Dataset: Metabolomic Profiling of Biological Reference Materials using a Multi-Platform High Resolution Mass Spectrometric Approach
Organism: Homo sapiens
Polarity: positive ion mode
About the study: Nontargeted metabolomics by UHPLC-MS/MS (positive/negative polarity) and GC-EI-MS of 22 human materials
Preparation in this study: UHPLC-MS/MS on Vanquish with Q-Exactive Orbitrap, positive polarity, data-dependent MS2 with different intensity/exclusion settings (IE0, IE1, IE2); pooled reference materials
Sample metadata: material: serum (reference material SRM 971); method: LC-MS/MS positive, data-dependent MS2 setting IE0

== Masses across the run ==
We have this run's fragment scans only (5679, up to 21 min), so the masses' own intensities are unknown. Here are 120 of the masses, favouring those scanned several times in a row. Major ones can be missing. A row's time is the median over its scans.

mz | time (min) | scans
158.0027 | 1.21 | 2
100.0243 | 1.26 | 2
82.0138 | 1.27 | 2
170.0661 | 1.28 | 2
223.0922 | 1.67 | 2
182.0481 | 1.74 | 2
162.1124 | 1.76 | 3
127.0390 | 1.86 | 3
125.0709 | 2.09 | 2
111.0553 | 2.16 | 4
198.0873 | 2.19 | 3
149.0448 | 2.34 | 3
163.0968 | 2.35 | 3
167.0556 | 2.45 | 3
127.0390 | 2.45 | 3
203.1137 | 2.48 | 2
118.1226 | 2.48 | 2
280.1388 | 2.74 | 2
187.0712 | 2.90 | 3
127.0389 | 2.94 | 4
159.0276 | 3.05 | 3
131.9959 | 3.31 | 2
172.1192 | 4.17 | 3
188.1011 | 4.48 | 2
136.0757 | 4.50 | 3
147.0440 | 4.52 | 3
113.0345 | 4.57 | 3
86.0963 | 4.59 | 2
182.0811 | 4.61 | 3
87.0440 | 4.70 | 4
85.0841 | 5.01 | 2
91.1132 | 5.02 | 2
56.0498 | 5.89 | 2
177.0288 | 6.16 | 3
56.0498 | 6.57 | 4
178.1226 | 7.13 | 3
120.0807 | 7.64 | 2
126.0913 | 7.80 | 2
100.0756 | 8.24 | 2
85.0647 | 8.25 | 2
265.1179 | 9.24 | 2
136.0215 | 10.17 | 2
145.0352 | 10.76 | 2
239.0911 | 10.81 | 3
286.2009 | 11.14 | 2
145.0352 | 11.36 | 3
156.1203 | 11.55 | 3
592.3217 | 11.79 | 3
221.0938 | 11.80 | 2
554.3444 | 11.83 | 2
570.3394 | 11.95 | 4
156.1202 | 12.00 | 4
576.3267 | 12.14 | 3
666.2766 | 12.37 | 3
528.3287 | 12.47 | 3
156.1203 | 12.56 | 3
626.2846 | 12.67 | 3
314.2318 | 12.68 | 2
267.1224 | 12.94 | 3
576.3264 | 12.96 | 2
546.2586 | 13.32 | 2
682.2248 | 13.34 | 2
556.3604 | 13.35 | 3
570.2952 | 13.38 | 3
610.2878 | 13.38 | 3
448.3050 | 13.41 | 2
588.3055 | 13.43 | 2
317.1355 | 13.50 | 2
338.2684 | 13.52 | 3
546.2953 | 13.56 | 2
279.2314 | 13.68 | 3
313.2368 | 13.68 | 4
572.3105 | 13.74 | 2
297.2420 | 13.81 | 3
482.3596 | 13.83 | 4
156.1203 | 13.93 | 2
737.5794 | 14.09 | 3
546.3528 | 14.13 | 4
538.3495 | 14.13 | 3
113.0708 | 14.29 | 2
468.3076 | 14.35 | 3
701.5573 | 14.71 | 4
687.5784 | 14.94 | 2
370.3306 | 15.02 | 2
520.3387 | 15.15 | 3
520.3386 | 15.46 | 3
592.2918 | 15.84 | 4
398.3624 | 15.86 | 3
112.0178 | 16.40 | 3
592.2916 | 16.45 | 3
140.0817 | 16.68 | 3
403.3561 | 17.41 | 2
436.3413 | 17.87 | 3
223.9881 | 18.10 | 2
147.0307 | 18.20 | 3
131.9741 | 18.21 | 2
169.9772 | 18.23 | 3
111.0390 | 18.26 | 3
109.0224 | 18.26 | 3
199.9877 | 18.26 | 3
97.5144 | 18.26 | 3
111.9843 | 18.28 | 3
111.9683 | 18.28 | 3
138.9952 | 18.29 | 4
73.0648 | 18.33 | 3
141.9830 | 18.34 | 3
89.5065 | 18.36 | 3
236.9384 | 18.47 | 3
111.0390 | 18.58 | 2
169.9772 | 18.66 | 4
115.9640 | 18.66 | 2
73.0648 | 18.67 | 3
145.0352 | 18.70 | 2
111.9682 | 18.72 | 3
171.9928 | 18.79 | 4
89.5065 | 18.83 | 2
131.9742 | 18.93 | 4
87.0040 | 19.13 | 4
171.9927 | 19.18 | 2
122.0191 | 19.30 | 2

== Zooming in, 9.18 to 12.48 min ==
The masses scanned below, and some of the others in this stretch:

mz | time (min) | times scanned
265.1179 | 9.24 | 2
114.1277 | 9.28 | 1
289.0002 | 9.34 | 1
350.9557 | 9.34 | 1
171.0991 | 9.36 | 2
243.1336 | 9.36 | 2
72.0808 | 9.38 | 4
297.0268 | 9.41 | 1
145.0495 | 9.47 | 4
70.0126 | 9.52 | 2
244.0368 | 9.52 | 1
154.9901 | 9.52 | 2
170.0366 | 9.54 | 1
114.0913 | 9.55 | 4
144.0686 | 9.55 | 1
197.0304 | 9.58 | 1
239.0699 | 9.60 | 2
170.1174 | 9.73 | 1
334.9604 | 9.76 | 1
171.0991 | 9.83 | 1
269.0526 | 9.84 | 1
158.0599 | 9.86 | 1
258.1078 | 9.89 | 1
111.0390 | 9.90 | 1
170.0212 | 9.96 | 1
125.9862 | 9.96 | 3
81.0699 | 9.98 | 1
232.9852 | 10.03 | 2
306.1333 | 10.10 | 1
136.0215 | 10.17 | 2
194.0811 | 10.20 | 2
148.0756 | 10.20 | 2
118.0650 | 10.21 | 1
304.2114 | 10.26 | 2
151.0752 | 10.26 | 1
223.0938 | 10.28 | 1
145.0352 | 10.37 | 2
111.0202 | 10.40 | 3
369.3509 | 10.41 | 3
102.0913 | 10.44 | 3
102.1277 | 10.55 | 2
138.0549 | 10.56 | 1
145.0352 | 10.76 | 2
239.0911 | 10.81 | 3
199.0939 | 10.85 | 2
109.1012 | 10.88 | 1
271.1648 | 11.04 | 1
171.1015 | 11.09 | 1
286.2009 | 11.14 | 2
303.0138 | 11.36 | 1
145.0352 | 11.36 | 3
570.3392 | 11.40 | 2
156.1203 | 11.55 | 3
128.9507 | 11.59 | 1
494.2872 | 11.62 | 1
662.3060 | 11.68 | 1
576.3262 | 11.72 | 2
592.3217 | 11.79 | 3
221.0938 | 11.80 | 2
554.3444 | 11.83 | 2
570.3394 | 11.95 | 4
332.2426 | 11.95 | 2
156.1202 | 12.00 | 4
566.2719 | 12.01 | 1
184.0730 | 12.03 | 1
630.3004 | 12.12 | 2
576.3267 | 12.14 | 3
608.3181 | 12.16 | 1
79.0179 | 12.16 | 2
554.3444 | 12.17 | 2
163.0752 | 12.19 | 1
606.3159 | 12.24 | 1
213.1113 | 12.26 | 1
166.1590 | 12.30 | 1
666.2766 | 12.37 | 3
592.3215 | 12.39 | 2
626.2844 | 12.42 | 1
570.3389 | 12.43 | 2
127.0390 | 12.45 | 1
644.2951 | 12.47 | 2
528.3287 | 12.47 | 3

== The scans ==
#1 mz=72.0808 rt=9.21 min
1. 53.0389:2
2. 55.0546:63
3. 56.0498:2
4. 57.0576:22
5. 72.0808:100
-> Likely formula C4H9N ([M+H]+, ion C4H10N+).
Structure candidates, most likely first: Pyrrolidine, C1CCNC1 as [M+H]+ 0.38; 1-amino-2-methylpropan-2-ol, CC(C)(O)CN as [M+H-H2O]+ 0.05; other 0.57
Peak assignments: 55.0546 C4H7+; 72.0808 precursor

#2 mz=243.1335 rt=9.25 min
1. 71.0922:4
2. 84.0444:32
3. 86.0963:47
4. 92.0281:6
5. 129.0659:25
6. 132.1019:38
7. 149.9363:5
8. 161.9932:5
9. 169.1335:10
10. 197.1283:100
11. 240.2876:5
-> Likely formula C11H18N2O4 ([M+H]+, ion C11H19N2O4+).
Structure candidates for C11H18N2O4 [M+H]+, most likely first: 3-(5-butan-2-yl-3,6-dioxopiperazin-2-yl)propanoic acid, CCC(C)C1NC(=O)C(CCC(=O)O)NC1=O 0.05; PyroglutamylIsoleucine, CCC(C)C(NC(=O)C1CCC(=O)N1)C(=O)O 0.05; Pyroglutamylleucine, CC(C)CC(NC(=O)C1CCC(=O)N1)C(=O)O 0.05; other 0.85
Peak assignments: 84.0444 C4H6NO+; 86.0963 C5H12N+; 129.0659 C5H9N2O2+; 132.1019 C6H14NO2+; 169.1335 C9H17N2O+; 197.1283 C10H17N2O2+

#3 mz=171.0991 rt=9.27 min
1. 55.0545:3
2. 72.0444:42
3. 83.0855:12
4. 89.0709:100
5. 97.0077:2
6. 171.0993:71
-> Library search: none. No confident formula.

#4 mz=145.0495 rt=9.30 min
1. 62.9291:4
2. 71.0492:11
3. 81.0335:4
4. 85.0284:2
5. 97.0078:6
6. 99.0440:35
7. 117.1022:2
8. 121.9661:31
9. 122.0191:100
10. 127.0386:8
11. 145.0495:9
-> Ion formula C6H9O4+; adduct and structure open. Much of the strong signal is not assigned to this ion.

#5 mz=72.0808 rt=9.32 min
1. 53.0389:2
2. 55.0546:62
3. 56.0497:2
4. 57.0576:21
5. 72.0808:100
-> Likely formula C4H9N ([M+H]+, ion C4H10N+).
Structure candidates, most likely first: Pyrrolidine, C1CCNC1 as [M+H]+ 0.38; 1-amino-2-methylpropan-2-ol, CC(C)(O)CN as [M+H-H2O]+ 0.05; other 0.57
Peak assignments: 55.0546 C4H7+; 72.0808 precursor

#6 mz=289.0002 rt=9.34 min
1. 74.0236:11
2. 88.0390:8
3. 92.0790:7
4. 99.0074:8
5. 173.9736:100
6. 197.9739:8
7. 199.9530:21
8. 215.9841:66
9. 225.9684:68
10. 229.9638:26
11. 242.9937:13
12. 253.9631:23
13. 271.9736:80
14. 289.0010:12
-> Reads as inorganic or metal-containing ion.

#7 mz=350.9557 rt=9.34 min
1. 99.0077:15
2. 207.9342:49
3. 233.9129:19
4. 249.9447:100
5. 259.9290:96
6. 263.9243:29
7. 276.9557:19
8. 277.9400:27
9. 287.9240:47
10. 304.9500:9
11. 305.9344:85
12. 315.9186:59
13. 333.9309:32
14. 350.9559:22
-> Reads as inorganic or metal-containing ion.

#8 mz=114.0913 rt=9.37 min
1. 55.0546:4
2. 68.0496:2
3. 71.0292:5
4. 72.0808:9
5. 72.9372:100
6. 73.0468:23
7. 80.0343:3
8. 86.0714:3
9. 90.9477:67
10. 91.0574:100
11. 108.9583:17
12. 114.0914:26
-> Ion formula C6H12NO+; adduct and structure open. A better scan would help confirm this. Much of the strong signal is not assigned to this ion.

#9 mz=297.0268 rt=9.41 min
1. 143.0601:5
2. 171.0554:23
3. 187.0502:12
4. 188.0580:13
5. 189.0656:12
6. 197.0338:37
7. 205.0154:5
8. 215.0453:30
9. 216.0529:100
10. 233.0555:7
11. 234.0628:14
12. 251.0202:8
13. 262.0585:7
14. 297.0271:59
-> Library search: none. Formula candidates: C12H10ClN2O5+, score 0.66; C11H10N2O6P+, score 0.26. The first would be C12H9ClN2O5 as [M+H]+. Assuming C12H10ClN2O5+: assigned product ions: 233.0555 C11H9N2O4+, 215.0453 C11H7N2O3+, 205.0154 C10H6ClN2O+, 189.0656 C10H9N2O2+, 187.0502 C10H7N2O2+, 171.0554 C10H7N2O+, 143.0601 C9H7N2+.

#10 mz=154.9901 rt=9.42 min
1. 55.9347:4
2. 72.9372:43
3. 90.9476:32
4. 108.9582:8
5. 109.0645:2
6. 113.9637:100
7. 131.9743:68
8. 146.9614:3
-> Reads as inorganic or metal-containing ion.

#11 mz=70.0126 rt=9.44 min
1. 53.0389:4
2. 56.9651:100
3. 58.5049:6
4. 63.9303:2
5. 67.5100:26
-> Reads as inorganic or metal-containing ion. A better scan would help confirm this.

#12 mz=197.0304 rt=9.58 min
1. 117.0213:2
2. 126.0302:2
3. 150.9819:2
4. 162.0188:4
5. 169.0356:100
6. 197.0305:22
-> Likely formula C6H4N4O4 ([M+H]+, ion C6H5N4O4+).
Structure candidates for C6H4N4O4 [M+H]+, most likely first: 1,5-dihydropyrimido[5,4-d]pyrimidine-2,4,6,8-tetrone, O=c1[nH]c(=O)c2[nH]c(=O)[nH]c(=O)c2[nH]1 0.11; 2,6,8-trioxo-7,9-dihydro-3H-purine-1-carbaldehyde, O=Cn1c(=O)[nH]c2[nH]c(=O)[nH]c2c1=O 0.06; other 0.83
Peak assignments: 169.0356 C5H5N4O3+; 197.0305 precursor

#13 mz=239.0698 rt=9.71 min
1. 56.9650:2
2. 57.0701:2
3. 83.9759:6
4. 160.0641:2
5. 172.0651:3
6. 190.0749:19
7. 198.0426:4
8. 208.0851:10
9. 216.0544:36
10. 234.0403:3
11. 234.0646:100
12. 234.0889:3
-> Likely calcium adduct ion: CaC9H15N2O3+.

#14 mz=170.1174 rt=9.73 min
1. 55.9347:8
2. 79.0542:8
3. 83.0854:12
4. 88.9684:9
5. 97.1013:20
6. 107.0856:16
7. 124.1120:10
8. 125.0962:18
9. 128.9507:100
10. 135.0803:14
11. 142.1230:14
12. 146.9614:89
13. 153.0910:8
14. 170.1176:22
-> Ion formula C9H16NO2+; adduct and structure open.

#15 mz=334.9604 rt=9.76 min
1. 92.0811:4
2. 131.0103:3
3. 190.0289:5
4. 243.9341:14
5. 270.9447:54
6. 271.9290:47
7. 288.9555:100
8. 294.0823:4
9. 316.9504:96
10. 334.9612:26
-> Reads as inorganic or metal-containing ion.

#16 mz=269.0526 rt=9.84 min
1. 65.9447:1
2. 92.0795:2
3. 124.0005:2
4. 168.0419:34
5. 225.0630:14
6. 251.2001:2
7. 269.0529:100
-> Best ion formula, uncertain: C12H10N2NaO4+.
Peak assignments: 124.0005 C3H3NNaO3+; 168.0419 C9H7NNaO+; 225.0630 C11H10N2NaO2+; 269.0529 precursor

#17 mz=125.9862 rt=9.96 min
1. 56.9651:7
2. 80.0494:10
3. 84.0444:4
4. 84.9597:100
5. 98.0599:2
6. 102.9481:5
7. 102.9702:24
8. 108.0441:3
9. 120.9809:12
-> Likely calcium adduct ion: CaC3H4NO2+.

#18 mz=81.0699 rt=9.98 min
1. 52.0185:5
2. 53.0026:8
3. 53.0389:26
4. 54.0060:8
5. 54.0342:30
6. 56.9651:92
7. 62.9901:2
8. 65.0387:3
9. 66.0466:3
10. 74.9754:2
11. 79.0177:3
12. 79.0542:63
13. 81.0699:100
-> Best ion formula, uncertain: C6H9+. The call may need more than this one scan.

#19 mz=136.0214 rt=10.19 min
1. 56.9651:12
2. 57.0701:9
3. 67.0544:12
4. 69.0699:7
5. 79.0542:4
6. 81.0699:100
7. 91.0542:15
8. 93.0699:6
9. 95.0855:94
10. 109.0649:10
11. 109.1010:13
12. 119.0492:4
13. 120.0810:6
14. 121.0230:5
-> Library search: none. No confident formula.

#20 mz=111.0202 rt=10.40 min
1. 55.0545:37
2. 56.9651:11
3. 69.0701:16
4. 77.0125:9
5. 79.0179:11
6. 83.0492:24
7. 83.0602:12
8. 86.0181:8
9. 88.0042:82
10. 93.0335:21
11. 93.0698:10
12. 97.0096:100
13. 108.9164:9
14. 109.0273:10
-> Best ion formula, uncertain: C4H8KO+. This ion alone may not settle the call. Much of the strong signal is not assigned to this ion.

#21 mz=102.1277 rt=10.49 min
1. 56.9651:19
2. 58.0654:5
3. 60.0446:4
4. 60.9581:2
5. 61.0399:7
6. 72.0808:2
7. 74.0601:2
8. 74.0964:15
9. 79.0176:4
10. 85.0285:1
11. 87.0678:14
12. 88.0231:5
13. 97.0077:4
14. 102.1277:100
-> Best ion formula, uncertain: C6H16N+.

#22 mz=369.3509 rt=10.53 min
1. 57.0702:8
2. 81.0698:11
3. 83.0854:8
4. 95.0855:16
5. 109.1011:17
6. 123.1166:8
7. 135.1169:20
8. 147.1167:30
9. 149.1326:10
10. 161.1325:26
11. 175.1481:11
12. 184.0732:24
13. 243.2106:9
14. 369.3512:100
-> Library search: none. No confident formula. By mass alone: 161.1325 C12H17+, 149.1326 C11H17+, 147.1167 C11H15+, 135.1169 C10H15+, 123.1166 C9H15+, 109.1011 C8H13+, 95.0855 C7H11+, 83.0854 C6H11+, 81.0698 C6H9+, 57.0702 C4H9+.

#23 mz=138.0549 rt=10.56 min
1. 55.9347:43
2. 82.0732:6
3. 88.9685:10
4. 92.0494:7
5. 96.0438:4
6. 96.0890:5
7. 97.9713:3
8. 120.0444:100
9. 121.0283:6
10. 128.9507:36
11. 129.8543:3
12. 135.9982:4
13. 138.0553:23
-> Ion formula C7H8NO2+; adduct and structure open.
Peak assignments: 92.0494 C6H6N+; 120.0444 C7H6NO+; 121.0283 C7H5O2+; 138.0553 precursor

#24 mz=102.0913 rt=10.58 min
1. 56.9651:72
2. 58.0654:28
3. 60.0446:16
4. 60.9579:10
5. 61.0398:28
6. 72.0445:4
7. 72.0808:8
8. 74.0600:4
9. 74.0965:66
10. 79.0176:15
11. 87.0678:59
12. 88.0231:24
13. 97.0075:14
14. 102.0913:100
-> Ion formula C5H12NO+; adduct and structure open.
Peak assignments: 58.0654 C3H8N+; 60.0446 C2H6NO+; 72.0445 C3H6NO+; 72.0808 C4H10N+; 74.0600 C3H8NO+; 74.0965 C4H12N+; 102.0913 precursor

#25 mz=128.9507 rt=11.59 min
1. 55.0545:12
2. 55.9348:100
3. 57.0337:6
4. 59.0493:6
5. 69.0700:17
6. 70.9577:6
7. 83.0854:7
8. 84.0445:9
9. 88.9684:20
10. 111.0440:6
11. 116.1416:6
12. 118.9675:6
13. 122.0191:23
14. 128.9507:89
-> Best ion formula, uncertain: C2H3Cl2O2+. The call may need more than this one scan. Much of the strong signal is not assigned to this ion.

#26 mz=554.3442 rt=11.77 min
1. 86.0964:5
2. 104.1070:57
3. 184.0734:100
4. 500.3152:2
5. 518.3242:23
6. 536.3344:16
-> Likely formula C26H52NO9P ([M+H]+, ion C26H53NO9P+).
Structure candidates for C26H52NO9P [M+H]+, most likely first: CC(=O)OC(COCCCCCCCCCCCCCCCC(=O)O)COP(=O)([O-])OCC[N+](C)(C)C 0.09; other 0.91
Peak assignments: 86.0964 C5H12N+; 104.1070 C5H14NO+; 184.0734 C5H15NO4P+; 518.3242 C26H49NO7P+; 536.3344 C26H51NO8P+

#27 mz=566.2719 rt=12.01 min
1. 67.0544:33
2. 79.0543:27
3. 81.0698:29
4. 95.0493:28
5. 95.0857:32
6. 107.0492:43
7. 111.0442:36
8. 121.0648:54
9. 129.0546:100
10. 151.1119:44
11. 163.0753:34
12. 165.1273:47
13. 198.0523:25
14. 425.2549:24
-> Tentatively 2-(prostaglandin G2)-glycero-3-phosphoethanolamine, CCCCCC(C=CC1C2CC(OO2)C1CC=CCCCC(=O)OC(CO)COP(=O)(O)OCCN)OO or a related isomer (C25H44NO11P, [M+H]+).
Structure candidates for C25H44NO11P [M+H]+, most likely first: 2-(prostaglandin G2)-glycero-3-phosphoethanolamine, CCCCCC(C=CC1C2CC(OO2)C1CC=CCCCC(=O)OC(CO)COP(=O)(O)OCCN)OO 0.40; CCCCCC(O)C=CC1C2CC(OO2)C1CC1OC1CCCC(=O)OC(CO)COP(=O)(O)OCCN (in silico) 0.03; other 0.57
Peak assignments: 67.0544 C5H7+; 79.0543 C6H7+; 81.0698 C6H9+; 95.0493 C6H7O+; 95.0857 C7H11+; 107.0492 C7H7O+; 111.0442 C6H7O2+; 121.0648 C8H9O+; 129.0546 C6H9O3+; 151.1119 C10H15O+; 163.0753 C10H11O2+; 165.1273 C11H17O+; 198.0523 C5H13NO5P+; 425.2549 C23H37O7+

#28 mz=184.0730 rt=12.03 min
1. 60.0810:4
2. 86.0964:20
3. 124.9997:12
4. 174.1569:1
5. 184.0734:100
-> Ion formula C5H15NO4P+; adduct and structure open. May be an in-source fragment.
Peak assignments: 60.0810 C3H10N+; 86.0964 C5H12N+; 124.9997 C2H6O4P+; 184.0734 precursor

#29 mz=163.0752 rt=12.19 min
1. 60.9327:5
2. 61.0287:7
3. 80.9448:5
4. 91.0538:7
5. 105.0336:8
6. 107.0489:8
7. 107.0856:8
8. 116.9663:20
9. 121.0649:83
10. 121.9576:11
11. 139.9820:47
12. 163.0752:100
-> Ion formula C10H11O2+; adduct and structure open.
Peak assignments: 61.0287 C2H5O2+; 91.0538 C7H7+; 105.0336 C7H5O+; 107.0489 C7H7O+; 107.0856 C8H11+; 121.0649 C8H9O+; 163.0752 precursor

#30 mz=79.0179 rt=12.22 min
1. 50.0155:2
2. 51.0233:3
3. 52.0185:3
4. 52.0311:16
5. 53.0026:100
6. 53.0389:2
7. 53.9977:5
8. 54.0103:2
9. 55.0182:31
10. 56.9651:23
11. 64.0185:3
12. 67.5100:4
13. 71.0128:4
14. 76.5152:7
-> Ion formula C5H3O+; adduct and structure open. May be an in-source fragment.
Peak assignments: 53.0026 C3HO+

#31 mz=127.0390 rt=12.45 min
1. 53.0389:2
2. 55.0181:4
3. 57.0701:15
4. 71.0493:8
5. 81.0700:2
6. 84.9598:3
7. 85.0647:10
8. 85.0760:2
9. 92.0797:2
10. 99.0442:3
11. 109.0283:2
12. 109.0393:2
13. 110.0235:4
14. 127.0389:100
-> Ion formula C6H7O3+; adduct and structure open.

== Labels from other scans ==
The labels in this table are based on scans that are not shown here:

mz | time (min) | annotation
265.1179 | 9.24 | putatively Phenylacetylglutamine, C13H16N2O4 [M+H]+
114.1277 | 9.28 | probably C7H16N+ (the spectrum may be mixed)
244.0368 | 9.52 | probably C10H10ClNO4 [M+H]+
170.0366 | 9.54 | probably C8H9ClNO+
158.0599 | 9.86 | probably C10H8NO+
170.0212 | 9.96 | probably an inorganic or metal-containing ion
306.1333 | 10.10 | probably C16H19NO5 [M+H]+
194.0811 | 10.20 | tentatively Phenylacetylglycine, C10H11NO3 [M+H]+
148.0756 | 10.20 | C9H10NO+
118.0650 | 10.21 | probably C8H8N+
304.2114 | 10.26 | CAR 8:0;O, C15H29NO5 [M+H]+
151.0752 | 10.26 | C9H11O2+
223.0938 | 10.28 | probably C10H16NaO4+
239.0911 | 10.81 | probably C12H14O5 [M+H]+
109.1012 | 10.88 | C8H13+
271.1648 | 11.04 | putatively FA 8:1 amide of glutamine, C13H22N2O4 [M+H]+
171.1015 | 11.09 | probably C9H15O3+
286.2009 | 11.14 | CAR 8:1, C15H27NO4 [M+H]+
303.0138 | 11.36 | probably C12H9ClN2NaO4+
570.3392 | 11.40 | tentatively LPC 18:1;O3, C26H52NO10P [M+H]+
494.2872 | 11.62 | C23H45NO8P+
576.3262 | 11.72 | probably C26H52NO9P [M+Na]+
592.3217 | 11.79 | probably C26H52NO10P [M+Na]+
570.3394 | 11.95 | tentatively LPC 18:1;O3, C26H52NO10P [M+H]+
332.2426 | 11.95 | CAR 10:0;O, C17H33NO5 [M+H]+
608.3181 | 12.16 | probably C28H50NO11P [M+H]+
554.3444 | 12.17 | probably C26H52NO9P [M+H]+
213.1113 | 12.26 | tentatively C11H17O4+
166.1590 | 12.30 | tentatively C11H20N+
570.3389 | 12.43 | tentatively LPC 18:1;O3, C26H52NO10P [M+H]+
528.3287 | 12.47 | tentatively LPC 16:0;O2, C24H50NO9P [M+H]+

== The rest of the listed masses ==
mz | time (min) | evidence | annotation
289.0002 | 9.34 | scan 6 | probably an inorganic or metal-containing ion
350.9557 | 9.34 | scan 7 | probably an inorganic or metal-containing ion
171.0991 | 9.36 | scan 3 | unknown
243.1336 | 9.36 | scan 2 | probably C11H18N2O4 [M+H]+
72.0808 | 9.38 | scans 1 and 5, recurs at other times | probably C4H9N [M+H]+ (perhaps background, or a peak's tail)
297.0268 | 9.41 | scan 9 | unknown
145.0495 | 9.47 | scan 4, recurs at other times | probably C6H9O4+ (the spectrum may be mixed) (perhaps background, or a peak's tail)
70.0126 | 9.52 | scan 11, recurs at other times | probably an inorganic or metal-containing ion (perhaps background, or a peak's tail)
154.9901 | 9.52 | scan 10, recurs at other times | probably an inorganic or metal-containing ion (perhaps background, or a peak's tail)
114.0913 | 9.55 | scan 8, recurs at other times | probably C6H12NO+ (the spectrum may be mixed) (perhaps background, or a peak's tail)
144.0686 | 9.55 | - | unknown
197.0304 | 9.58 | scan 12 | probably C6H4N4O4 [M+H]+
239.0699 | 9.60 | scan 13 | probably a calcium adduct ion
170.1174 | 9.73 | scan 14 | probably C9H16NO2+
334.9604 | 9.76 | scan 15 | probably an inorganic or metal-containing ion
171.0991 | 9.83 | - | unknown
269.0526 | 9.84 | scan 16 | tentatively C12H10N2NaO4+
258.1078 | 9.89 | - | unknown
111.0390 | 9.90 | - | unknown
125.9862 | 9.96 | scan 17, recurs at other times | probably a calcium adduct ion (perhaps background, or a peak's tail)
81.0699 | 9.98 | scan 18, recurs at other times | tentatively C6H9+ (perhaps background, or a peak's tail)
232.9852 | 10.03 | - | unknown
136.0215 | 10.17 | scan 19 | unknown
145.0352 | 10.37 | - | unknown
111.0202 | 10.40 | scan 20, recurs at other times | tentatively C4H8KO+ (the spectrum may be mixed) (perhaps background, or a peak's tail)
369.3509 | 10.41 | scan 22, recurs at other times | unknown (perhaps background, or a peak's tail)
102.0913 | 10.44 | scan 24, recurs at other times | C5H12NO+ (perhaps background, or a peak's tail)
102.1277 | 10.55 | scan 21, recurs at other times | tentatively C6H16N+ (perhaps background, or a peak's tail)
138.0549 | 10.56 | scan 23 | C7H8NO2+
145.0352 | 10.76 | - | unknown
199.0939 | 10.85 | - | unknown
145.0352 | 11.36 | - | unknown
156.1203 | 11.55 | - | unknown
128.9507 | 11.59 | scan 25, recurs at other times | tentatively C2H3Cl2O2+ (the spectrum may be mixed) (perhaps background, or a peak's tail)
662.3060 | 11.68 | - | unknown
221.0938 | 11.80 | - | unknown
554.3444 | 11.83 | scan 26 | probably C26H52NO9P [M+H]+
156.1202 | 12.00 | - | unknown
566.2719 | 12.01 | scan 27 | tentatively 2-(prostaglandin G2)-glycero-3-phosphoethanolamine or an isomer, C25H44NO11P [M+H]+
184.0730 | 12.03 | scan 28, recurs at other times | C5H15NO4P+ (perhaps background, or a peak's tail)
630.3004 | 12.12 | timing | probably [M+Na]+ of the molecule that gives 608.3181 (C28H50NO11P)
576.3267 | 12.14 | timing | probably [M+Na]+ of the molecule that gives 554.3444 (C26H52NO9P)
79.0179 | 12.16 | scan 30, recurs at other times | probably C5H3O+ (perhaps background, or a peak's tail)
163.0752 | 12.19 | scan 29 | C10H11O2+
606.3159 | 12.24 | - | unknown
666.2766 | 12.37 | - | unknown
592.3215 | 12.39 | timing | probably [M+Na]+ of the molecule that gives 570.3389 (tentatively LPC 18:1;O3)
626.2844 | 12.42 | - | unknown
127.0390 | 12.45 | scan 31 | probably C6H7O3+
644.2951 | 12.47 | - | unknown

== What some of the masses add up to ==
- At 12.16 min, 2 masses probably come from one molecule, C28H50NO11P: 608.3181 [M+H]+ and 630.3004 [M+Na]+.
- At 12.17 min, 2 masses probably come from one molecule, C26H52NO9P: 554.3444 [M+H]+ and 576.3267 [M+Na]+.
- At 12.43 min, 2 masses probably come from one molecule, tentatively LPC 18:1;O3 (C26H52NO10P): 570.3389 [M+H]+ and 592.3215 [M+Na]+.